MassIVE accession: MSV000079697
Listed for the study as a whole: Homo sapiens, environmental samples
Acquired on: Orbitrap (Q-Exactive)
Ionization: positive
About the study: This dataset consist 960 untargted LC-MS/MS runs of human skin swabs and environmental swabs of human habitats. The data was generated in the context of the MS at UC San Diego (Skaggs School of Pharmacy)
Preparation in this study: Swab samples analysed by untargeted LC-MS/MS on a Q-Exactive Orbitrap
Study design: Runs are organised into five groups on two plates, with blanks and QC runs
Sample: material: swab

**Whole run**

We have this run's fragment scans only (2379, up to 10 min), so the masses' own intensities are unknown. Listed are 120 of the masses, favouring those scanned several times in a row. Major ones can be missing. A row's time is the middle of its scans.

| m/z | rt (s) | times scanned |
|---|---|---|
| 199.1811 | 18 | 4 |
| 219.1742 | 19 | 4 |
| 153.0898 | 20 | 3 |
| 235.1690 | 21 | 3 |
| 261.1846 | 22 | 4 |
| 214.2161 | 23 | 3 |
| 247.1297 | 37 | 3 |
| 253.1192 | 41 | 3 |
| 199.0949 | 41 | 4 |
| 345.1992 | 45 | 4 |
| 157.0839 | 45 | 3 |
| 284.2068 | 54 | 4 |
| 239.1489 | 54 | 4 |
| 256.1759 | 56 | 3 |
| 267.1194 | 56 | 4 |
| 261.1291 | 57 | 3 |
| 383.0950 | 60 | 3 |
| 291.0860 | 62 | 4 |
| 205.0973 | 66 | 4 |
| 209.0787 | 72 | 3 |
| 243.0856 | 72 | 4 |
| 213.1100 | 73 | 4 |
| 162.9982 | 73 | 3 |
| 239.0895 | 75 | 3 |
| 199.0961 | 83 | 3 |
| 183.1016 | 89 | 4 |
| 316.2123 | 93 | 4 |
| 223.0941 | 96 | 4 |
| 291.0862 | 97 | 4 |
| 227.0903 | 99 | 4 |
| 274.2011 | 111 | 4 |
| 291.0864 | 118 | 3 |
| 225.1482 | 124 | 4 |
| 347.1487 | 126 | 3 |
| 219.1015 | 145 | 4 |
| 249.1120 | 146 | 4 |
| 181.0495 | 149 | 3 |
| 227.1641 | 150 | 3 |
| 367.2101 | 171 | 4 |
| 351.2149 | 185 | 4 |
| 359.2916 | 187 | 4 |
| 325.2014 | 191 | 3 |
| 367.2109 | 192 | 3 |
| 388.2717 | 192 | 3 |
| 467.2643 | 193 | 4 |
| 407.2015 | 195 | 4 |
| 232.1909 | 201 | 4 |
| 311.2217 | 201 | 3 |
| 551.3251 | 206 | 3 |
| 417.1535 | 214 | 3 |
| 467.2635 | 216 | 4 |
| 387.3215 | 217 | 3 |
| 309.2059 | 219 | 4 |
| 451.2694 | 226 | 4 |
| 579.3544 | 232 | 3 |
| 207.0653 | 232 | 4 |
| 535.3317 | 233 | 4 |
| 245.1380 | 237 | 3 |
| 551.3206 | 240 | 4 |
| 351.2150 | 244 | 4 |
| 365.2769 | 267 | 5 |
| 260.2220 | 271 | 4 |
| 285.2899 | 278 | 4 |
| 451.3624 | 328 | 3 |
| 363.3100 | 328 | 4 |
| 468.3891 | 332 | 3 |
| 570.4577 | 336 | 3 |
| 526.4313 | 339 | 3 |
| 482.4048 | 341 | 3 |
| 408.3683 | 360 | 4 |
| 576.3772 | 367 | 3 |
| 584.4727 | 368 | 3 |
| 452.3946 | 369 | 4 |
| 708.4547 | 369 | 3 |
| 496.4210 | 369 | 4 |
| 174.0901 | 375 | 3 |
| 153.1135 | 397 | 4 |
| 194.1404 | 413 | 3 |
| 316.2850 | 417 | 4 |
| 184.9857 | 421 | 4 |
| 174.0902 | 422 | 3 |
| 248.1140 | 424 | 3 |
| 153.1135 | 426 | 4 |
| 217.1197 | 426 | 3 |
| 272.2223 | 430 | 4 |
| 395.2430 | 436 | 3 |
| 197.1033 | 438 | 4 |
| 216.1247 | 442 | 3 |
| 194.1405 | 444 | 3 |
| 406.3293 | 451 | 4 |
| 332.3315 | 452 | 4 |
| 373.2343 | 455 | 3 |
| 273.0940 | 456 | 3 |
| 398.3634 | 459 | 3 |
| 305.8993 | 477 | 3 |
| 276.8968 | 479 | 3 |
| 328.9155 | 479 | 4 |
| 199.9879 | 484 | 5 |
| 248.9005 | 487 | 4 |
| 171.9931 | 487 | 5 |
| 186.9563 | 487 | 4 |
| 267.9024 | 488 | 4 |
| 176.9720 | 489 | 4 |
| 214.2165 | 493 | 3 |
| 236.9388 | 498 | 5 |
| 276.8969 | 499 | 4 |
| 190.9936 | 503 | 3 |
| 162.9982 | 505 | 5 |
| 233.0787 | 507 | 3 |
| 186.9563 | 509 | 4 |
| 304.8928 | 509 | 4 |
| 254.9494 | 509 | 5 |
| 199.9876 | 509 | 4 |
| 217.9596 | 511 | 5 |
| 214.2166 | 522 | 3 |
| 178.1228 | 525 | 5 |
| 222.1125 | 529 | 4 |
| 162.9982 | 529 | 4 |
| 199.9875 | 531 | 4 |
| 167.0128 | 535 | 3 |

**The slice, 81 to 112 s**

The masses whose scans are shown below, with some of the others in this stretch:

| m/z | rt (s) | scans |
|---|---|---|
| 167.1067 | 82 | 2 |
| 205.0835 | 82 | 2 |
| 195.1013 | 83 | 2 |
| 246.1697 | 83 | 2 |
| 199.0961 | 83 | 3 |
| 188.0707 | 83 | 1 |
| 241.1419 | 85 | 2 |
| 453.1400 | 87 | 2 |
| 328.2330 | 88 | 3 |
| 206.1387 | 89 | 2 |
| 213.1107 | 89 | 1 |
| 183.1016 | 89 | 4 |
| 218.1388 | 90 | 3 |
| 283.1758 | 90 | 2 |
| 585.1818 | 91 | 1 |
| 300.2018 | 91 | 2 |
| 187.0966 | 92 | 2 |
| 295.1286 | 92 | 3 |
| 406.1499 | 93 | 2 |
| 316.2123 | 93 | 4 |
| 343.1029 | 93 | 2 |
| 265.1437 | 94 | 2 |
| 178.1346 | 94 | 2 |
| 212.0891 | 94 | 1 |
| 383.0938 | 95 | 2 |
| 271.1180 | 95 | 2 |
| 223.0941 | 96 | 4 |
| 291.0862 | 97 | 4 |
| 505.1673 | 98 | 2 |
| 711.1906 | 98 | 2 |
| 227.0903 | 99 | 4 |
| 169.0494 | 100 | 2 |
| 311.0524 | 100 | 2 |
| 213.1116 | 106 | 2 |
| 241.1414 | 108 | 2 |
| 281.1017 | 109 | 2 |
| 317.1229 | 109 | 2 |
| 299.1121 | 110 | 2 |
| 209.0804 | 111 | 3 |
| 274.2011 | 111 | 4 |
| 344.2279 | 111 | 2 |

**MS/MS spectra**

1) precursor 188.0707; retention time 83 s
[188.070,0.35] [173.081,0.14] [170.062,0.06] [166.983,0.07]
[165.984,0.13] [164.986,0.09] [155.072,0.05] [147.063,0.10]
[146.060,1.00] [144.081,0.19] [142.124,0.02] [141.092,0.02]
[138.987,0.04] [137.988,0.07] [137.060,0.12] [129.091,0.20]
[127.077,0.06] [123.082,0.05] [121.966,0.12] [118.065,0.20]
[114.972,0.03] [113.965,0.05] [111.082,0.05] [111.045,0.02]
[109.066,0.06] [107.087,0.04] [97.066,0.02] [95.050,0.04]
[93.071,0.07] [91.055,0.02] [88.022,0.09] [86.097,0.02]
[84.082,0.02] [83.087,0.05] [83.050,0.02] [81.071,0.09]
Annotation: The ion is C11H10NO2+. Confidence 1.00.
Peak assignments: 118.065: C8H8N+ loss of C3H2O2; 144.081: C10H10N+ loss of CO2; 146.060: C9H8NO+ loss of C2H2O; 188.070: C11H10NO2+ (precursor)

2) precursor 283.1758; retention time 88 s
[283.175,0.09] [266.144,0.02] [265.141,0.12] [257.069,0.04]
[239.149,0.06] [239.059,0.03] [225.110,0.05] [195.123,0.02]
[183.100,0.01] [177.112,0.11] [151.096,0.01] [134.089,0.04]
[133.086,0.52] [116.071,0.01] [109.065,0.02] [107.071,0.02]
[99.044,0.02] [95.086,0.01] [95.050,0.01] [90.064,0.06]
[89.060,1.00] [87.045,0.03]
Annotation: Putatively Hexaethylene glycol (C12H26O7, [M+H]+): C(COCCO)OCCOCCOCCOCCO. (Organic oxygen compounds / Organooxygen compounds).
Peak assignments: 87.045: C4H7O2+; 89.060: C4H9O2+ (*CCOCCO); 133.086: C6H13O3+ (*CCOCCOCCO); 151.096: C6H15O4+ (*OCCOCCOCCO); 177.112: C8H17O4+ (*CCOCCOCCOCCO); 195.123: C8H19O5+ (*OCCOCCOCCOCCO); 239.149: C10H23O6+ loss of C2H4O; 283.175: C12H27O7+ (precursor)

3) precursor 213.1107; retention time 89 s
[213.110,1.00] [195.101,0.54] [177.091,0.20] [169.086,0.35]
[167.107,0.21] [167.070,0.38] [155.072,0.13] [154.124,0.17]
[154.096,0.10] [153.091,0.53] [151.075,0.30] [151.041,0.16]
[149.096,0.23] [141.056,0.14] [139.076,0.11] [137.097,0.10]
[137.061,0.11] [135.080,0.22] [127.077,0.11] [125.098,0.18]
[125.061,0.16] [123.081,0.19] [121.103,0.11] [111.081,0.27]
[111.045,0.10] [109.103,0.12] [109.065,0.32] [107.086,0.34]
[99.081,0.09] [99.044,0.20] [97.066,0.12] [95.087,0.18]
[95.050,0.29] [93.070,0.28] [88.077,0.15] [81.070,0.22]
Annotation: Best ion formula, uncertain: C9H18NaO4+. This spectrum alone may not be enough to confirm it.

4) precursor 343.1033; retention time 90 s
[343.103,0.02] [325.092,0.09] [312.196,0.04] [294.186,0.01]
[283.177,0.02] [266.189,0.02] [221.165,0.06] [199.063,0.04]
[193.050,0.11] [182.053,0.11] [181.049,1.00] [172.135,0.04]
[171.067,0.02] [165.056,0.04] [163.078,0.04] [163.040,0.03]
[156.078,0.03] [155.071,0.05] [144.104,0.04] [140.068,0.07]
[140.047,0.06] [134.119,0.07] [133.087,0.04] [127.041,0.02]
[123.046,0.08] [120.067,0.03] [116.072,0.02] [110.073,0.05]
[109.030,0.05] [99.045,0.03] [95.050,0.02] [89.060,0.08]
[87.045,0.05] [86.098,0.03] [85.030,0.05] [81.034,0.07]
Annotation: Best ion formula, uncertain: C15H19O9+. Confidence 0.61.
Peak assignments: 81.034: C5H5O+; 87.045: C4H7O2+; 89.060: C4H9O2+; 155.071: C8H11O3+; 181.049: C9H9O4+; 193.050: C10H9O4+; 325.092: C15H17O8+ loss of H2O; 343.103: C15H19O9+ (precursor)

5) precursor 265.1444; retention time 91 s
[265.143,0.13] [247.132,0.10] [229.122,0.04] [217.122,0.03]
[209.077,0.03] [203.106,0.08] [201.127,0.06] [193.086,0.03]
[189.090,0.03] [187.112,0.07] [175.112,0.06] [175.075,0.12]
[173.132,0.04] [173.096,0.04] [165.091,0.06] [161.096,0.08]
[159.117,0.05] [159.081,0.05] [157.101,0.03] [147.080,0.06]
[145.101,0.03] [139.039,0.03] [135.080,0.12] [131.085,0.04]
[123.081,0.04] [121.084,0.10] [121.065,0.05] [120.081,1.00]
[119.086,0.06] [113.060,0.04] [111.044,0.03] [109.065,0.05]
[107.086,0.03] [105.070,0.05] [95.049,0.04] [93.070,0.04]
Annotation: Low-mass fragments fit 135.080 C9H11O+, 120.081 C8H10N+, 119.086 C9H11+, 109.065 C7H9O+, 105.070 C8H9+. Commonly read as 120.081 (phenylalanine immonium), though other structures fit. No confident formula. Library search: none.

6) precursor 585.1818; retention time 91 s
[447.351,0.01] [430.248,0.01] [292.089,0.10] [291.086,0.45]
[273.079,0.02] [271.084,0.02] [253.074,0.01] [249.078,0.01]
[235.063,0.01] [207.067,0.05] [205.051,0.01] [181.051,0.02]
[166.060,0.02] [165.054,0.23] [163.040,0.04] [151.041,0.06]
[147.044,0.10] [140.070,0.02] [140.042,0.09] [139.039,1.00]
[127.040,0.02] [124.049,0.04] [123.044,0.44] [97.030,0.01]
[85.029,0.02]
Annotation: The ion is C26H33O15+. Confidence 1.00. Class: Flavonoids.
Peak assignments: 123.044: C7H7O2+; 139.039: C7H7O3+; 147.044: C9H7O2+; 165.054: C9H9O3+; 291.086: C15H15O6+

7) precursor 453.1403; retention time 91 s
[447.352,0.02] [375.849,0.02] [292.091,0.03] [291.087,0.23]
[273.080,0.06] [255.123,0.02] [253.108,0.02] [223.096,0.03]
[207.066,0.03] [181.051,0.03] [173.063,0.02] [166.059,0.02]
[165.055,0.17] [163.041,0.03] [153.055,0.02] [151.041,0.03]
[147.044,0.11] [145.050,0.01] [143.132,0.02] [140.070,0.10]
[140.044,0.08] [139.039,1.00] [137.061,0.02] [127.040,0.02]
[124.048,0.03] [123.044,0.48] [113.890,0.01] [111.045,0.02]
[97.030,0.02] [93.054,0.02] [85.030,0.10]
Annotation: C21H25O11+; most likely C21H24O11 as [M+H]+. No structure assigned. Confidence 0.98. Class: Flavonoids.
Peak assignments: 123.044: C7H7O2+; 139.039: C7H7O3+; 147.044: C9H7O2+; 165.055: C9H9O3+; 291.087: C15H15O6+
Structure candidates for C21H24O11 [M+H]+, most likely first: 50% Catechin 7-O-glucopyranoside, OCC1OC(Oc2cc(O)c3c(c2)OC(c2ccc(O)c(O)c2)C(O)C3)C(O)C(O)C1O; 17% Catechin-5-O-glucoside, OCC1OC(Oc2cc(O)cc3c2CC(O)C(c2ccc(O)c(O)c2)O3)C(O)C(O)C1O; 7% Catechin 4'-O-glucopyranoside, OCC1OC(Oc2ccc(C3Oc4cc(O)cc(O)c4CC3O)cc2O)C(O)C(O)C1O; 5% Catechin 3'-glucoside, OCC1OC(Oc2cc(C3Oc4cc(O)cc(O)c4CC3O)ccc2O)C(O)C(O)C1O; 21% other

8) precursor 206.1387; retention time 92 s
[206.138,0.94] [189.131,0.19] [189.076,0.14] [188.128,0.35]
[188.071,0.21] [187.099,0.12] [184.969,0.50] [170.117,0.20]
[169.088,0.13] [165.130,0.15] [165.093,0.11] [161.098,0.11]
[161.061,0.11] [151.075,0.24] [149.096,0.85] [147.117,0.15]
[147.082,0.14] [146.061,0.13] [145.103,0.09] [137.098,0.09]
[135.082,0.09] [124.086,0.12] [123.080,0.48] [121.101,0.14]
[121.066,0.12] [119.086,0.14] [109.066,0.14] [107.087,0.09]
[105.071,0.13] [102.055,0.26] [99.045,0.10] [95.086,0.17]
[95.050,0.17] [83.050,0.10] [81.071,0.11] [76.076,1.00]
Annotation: [M+H]+ of C9H19NO4; best candidate, uncertain: Dexpanthenol, CC(C)(CO)C(O)C(=O)NCCCO.

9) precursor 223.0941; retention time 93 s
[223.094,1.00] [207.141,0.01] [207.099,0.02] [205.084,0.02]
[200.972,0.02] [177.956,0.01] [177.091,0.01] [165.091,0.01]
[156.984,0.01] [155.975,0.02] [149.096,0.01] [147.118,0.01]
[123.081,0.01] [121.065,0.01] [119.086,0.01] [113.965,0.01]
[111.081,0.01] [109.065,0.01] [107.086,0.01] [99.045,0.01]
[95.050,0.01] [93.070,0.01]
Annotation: C10H16NaO4+; most likely C10H16O4 as [M+Na]+. No structure assigned. Confidence 0.77.
Peak assignments: 93.070: C7H9+; 95.050: C6H7O+; 99.045: C5H7O2+; 107.086: C8H11+; 109.065: C7H9O+; 111.081: C7H11O+; 119.086: C9H11+; 121.065: C8H9O+; 123.081: C8H11O+; 149.096: C10H13O+; 165.091: C10H13O2+; 205.084: C10H14NaO3+ loss of H2O; 223.094: C10H16NaO4+ (precursor)

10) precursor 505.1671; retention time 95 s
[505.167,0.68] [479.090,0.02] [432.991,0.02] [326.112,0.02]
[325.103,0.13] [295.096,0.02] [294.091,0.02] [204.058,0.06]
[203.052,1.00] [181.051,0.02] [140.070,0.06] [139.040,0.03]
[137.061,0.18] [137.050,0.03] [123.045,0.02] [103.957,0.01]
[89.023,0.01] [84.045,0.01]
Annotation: [M+Na]+ of C23H30O11; a weak lead is Hovetrichoside A, COc1cc(C(CO)C(OC2OC(CO)C(O)C(O)C2O)c2ccc(O)c(OC)c2)ccc1O or something close to it. A better scan would help confirm this. Confidence 0.52.
Peak assignments: 203.052: C6H12NaO6+; 325.103: C17H18NaO5+; 505.167: C23H30NaO11+ (precursor)

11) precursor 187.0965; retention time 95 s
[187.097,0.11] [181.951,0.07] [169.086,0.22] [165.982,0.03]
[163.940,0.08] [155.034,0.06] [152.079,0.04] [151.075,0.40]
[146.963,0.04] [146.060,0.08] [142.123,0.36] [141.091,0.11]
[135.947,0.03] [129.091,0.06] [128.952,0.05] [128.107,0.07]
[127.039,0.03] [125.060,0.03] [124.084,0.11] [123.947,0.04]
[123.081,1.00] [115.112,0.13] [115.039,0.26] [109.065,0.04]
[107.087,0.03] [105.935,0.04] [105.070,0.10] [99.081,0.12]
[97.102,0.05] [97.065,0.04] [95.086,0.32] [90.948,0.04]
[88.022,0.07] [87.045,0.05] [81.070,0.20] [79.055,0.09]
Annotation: C9H15O4+; most likely C9H14O4 as [M+H]+. No structure assigned. Confidence 0.93.
Peak assignments: 79.055: C6H7+; 81.070: C6H9+; 87.045: C4H7O2+; 95.086: C7H11+ loss of C2H4O4; 97.102: C7H13+ loss of C2H2O4; 99.081: C6H11O+ loss of C3H4O3; 105.070: C8H9+; 115.039: C5H7O3+ loss of C4H8O; 115.112: C7H15O+ loss of C2O3; 123.081: C8H11O+ loss of CH2O2 + H2O; 129.091: C7H13O2+ loss of C2H2O2; 141.091: C8H13O2+ loss of CH2O2; 151.075: C9H11O2+ loss of 2 H2O; 169.086: C9H13O3+ loss of H2O; 187.097: C9H15O4+ (precursor)

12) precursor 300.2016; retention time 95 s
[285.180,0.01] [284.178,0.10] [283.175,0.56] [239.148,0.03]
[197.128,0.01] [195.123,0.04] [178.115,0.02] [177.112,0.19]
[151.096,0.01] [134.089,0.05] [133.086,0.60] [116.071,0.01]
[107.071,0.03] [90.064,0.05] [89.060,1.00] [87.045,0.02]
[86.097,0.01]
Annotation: Comes out with scan 2, and together they fit one molecule, C12H26O7, as [M+H]+ there and [M+NH4]+ here. Hexaethylene glycol, OCCOCCOCCOCCOCCOCCO; C12H26O7, [M+NH4]+. No standard was run. Confidence 0.94. Class: Organooxygen compounds.
Peak assignments: 89.060: C4H9O2+ (*CCOCCO); 133.086: C6H13O3+ (*CCOCCOCCO); 283.175: C12H27O7+ loss of NH3
Structure candidates for C12H26O7 [M+NH4]+, most likely first: 94% Hexaethylene glycol, OCCOCCOCCOCCOCCOCCO; 6% other

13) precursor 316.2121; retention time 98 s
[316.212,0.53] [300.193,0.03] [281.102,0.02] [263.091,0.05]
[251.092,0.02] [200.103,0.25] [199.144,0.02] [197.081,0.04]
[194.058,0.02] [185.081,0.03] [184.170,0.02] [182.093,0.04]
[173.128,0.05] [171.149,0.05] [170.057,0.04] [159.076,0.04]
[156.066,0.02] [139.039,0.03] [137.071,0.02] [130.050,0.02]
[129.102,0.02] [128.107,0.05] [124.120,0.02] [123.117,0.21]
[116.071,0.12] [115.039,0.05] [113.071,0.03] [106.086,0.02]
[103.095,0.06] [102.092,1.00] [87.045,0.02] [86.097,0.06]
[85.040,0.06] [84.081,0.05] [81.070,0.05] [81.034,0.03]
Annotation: C16H30NO5+; most likely C16H29NO5 as [M+H]+. No structure assigned. Confidence 0.84.
Peak assignments: 81.070: C6H9+; 84.081: C5H10N+; 86.097: C5H12N+; 102.092: C5H12NO+; 115.039: C5H7O3+; 116.071: C5H10NO2+; 123.117: C9H15+; 128.107: C7H14NO+; 316.212: C16H30NO5+ (precursor)
Structure candidates for C16H29NO5 [M+H]+, most likely first: 13% COC(=O)CCC(=O)OCCN1C(C)(C)CC(O)CC1(C)C; 87% other

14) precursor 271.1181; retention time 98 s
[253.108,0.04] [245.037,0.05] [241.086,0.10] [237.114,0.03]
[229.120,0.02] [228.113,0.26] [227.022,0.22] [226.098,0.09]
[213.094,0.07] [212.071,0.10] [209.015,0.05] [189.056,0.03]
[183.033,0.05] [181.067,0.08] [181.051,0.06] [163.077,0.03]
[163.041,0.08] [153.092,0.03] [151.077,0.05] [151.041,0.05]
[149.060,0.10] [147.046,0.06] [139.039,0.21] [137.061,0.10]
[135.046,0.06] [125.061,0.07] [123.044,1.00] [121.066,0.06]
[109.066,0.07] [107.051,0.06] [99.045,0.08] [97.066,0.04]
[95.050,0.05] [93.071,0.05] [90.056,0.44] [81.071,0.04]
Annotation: Precursor loses HNCO to 228.113. Low-mass fragments fit 139.039 C7H7O3+, 123.044 C7H7O2+, 90.056 C3H8NO2+. Candidate ion formulas, none certain: C14H15N4O2+, score 0.13. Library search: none.

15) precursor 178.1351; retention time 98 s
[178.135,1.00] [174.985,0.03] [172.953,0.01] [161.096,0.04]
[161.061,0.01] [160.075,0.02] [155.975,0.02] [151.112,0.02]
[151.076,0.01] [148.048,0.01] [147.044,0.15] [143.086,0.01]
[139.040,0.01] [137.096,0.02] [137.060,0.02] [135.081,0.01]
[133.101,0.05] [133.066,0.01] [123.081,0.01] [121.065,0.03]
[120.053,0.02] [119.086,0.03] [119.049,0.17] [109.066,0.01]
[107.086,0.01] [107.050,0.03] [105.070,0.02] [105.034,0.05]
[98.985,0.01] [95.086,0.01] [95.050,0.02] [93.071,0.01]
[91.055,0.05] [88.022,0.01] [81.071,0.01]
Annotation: Low-mass fragments fit 151.112 C10H15O+, 137.096 C9H13O+, 135.081 C9H11O+, 133.101 C10H13+, 123.081 C8H11O+, 121.065 C8H9O+, 119.086 C9H11+, 109.066 C7H9O+, 107.086 C8H11+, 107.050 C7H7O+, 105.070 C8H9+, 95.086 C7H11+, 93.071 C7H9+, 91.055 C7H7+, 81.071 C6H9+. Commonly read as 91.055 (benzyl or tropylium), though other structures fit. No confident formula. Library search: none.

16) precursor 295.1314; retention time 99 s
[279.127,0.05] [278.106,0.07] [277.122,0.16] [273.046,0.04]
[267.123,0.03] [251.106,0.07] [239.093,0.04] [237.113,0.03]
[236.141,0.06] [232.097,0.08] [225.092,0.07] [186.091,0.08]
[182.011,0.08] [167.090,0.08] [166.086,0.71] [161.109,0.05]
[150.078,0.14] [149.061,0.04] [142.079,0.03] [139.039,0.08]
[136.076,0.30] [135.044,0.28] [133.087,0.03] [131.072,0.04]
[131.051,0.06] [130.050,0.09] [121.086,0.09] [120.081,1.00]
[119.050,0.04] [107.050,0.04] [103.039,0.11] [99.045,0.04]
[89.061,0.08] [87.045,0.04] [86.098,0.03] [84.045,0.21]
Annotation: Low-mass fragments fit 139.039 C7H7O3+, 136.076 C8H10NO+, 130.050 C5H8NO3+, 120.081 C8H10N+, 103.039 C4H7O3+, 84.045 C4H6NO+. Commonly read as 136.076 (tyrosine immonium), 120.081 (phenylalanine immonium), 84.045 (glutamate or glutamine fragment), though other structures fit. Candidate ion formulas, none certain: C14H20ClN4O+, score 0.44; C11H23N2O5S+, score 0.15. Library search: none. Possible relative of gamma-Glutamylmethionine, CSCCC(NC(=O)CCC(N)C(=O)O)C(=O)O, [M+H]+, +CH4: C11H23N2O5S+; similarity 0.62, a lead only.

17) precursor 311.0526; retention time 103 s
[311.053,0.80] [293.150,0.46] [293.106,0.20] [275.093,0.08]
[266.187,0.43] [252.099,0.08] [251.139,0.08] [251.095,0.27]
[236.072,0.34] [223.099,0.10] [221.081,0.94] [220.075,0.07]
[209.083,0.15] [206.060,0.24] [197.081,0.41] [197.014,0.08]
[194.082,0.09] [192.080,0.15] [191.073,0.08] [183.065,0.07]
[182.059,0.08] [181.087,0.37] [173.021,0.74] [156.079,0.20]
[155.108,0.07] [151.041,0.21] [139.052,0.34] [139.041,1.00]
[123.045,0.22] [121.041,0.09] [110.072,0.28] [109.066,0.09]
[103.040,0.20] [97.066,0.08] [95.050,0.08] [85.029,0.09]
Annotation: The ion is C15H12NaO6+. Another ion of the same compound would help confirm this.

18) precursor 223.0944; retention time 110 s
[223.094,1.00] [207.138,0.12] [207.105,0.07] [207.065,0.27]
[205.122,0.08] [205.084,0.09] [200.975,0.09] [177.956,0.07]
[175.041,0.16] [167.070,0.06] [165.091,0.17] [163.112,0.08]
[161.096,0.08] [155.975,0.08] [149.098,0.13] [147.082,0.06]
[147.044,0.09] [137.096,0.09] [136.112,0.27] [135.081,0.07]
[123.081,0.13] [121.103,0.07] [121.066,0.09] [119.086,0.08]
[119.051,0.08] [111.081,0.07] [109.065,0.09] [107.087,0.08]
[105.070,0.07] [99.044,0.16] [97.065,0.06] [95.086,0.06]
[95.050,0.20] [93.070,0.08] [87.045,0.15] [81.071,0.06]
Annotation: The ion is C10H16NaO4+. A better scan would help confirm this.

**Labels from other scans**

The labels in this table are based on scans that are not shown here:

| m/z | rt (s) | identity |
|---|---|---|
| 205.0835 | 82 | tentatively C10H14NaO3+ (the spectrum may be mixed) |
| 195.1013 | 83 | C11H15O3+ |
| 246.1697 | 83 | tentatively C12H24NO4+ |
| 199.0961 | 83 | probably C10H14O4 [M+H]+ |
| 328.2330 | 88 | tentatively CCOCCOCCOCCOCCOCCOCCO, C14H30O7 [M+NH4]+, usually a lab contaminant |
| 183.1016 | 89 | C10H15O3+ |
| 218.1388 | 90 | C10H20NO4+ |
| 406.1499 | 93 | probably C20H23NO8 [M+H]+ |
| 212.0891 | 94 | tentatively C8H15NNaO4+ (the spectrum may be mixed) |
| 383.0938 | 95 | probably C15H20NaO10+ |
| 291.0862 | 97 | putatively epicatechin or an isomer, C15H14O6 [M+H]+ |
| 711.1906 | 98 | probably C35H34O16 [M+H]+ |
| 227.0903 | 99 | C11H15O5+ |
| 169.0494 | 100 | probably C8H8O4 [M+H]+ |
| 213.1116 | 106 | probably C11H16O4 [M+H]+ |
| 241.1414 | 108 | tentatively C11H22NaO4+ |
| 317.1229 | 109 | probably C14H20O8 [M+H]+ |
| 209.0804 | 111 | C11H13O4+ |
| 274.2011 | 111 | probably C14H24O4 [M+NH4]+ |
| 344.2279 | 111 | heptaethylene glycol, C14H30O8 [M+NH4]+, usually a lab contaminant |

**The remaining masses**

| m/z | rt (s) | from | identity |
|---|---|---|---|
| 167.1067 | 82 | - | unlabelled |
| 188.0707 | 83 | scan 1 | C11H10NO2+ |
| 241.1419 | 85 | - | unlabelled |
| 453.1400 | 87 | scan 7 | probably C21H24O11 [M+H]+ |
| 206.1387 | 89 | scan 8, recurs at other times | tentatively Dexpanthenol, C9H19NO4 [M+H]+ (perhaps background, or a peak's tail) |
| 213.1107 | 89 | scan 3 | tentatively C9H18NaO4+ |
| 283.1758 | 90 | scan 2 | putatively Hexaethylene glycol, C12H26O7 [M+H]+, usually a lab contaminant |
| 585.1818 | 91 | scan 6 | C26H33O15+ |
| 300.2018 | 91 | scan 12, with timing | probably [M+NH4]+ of the molecule that gives 283.1758 (putatively Hexaethylene glycol), usually a lab contaminant |
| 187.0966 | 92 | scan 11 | probably C9H14O4 [M+H]+ |
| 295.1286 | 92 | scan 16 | unlabelled |
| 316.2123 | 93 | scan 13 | probably C16H29NO5 [M+H]+ |
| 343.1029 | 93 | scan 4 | tentatively C15H19O9+ |
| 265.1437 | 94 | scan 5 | unlabelled |
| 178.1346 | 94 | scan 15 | unlabelled |
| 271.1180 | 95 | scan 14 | unlabelled |
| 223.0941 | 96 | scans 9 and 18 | probably C10H16O4 [M+Na]+ |
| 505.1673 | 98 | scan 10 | tentatively Hovetrichoside A or an isomer, C23H30O11 [M+Na]+ |
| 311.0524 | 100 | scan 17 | probably C15H12NaO6+ |
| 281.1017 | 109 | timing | probably [M+H-2H2O]+ of the molecule that gives 317.1229 (C14H20O8) |
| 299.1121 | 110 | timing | probably [M+H-H2O]+ of the molecule that gives 317.1229 (C14H20O8) |

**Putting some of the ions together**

- At 90 s, 2 masses probably come from one molecule, putatively Hexaethylene glycol (C12H26O7), usually a lab contaminant: 283.1758 [M+H]+ and 300.2018 [M+NH4]+.
- At 109 s, 3 masses probably come from one molecule, C14H20O8: 317.1229 [M+H]+, 299.1121 [M+H-H2O]+ and 281.1017 [M+H-2H2O]+.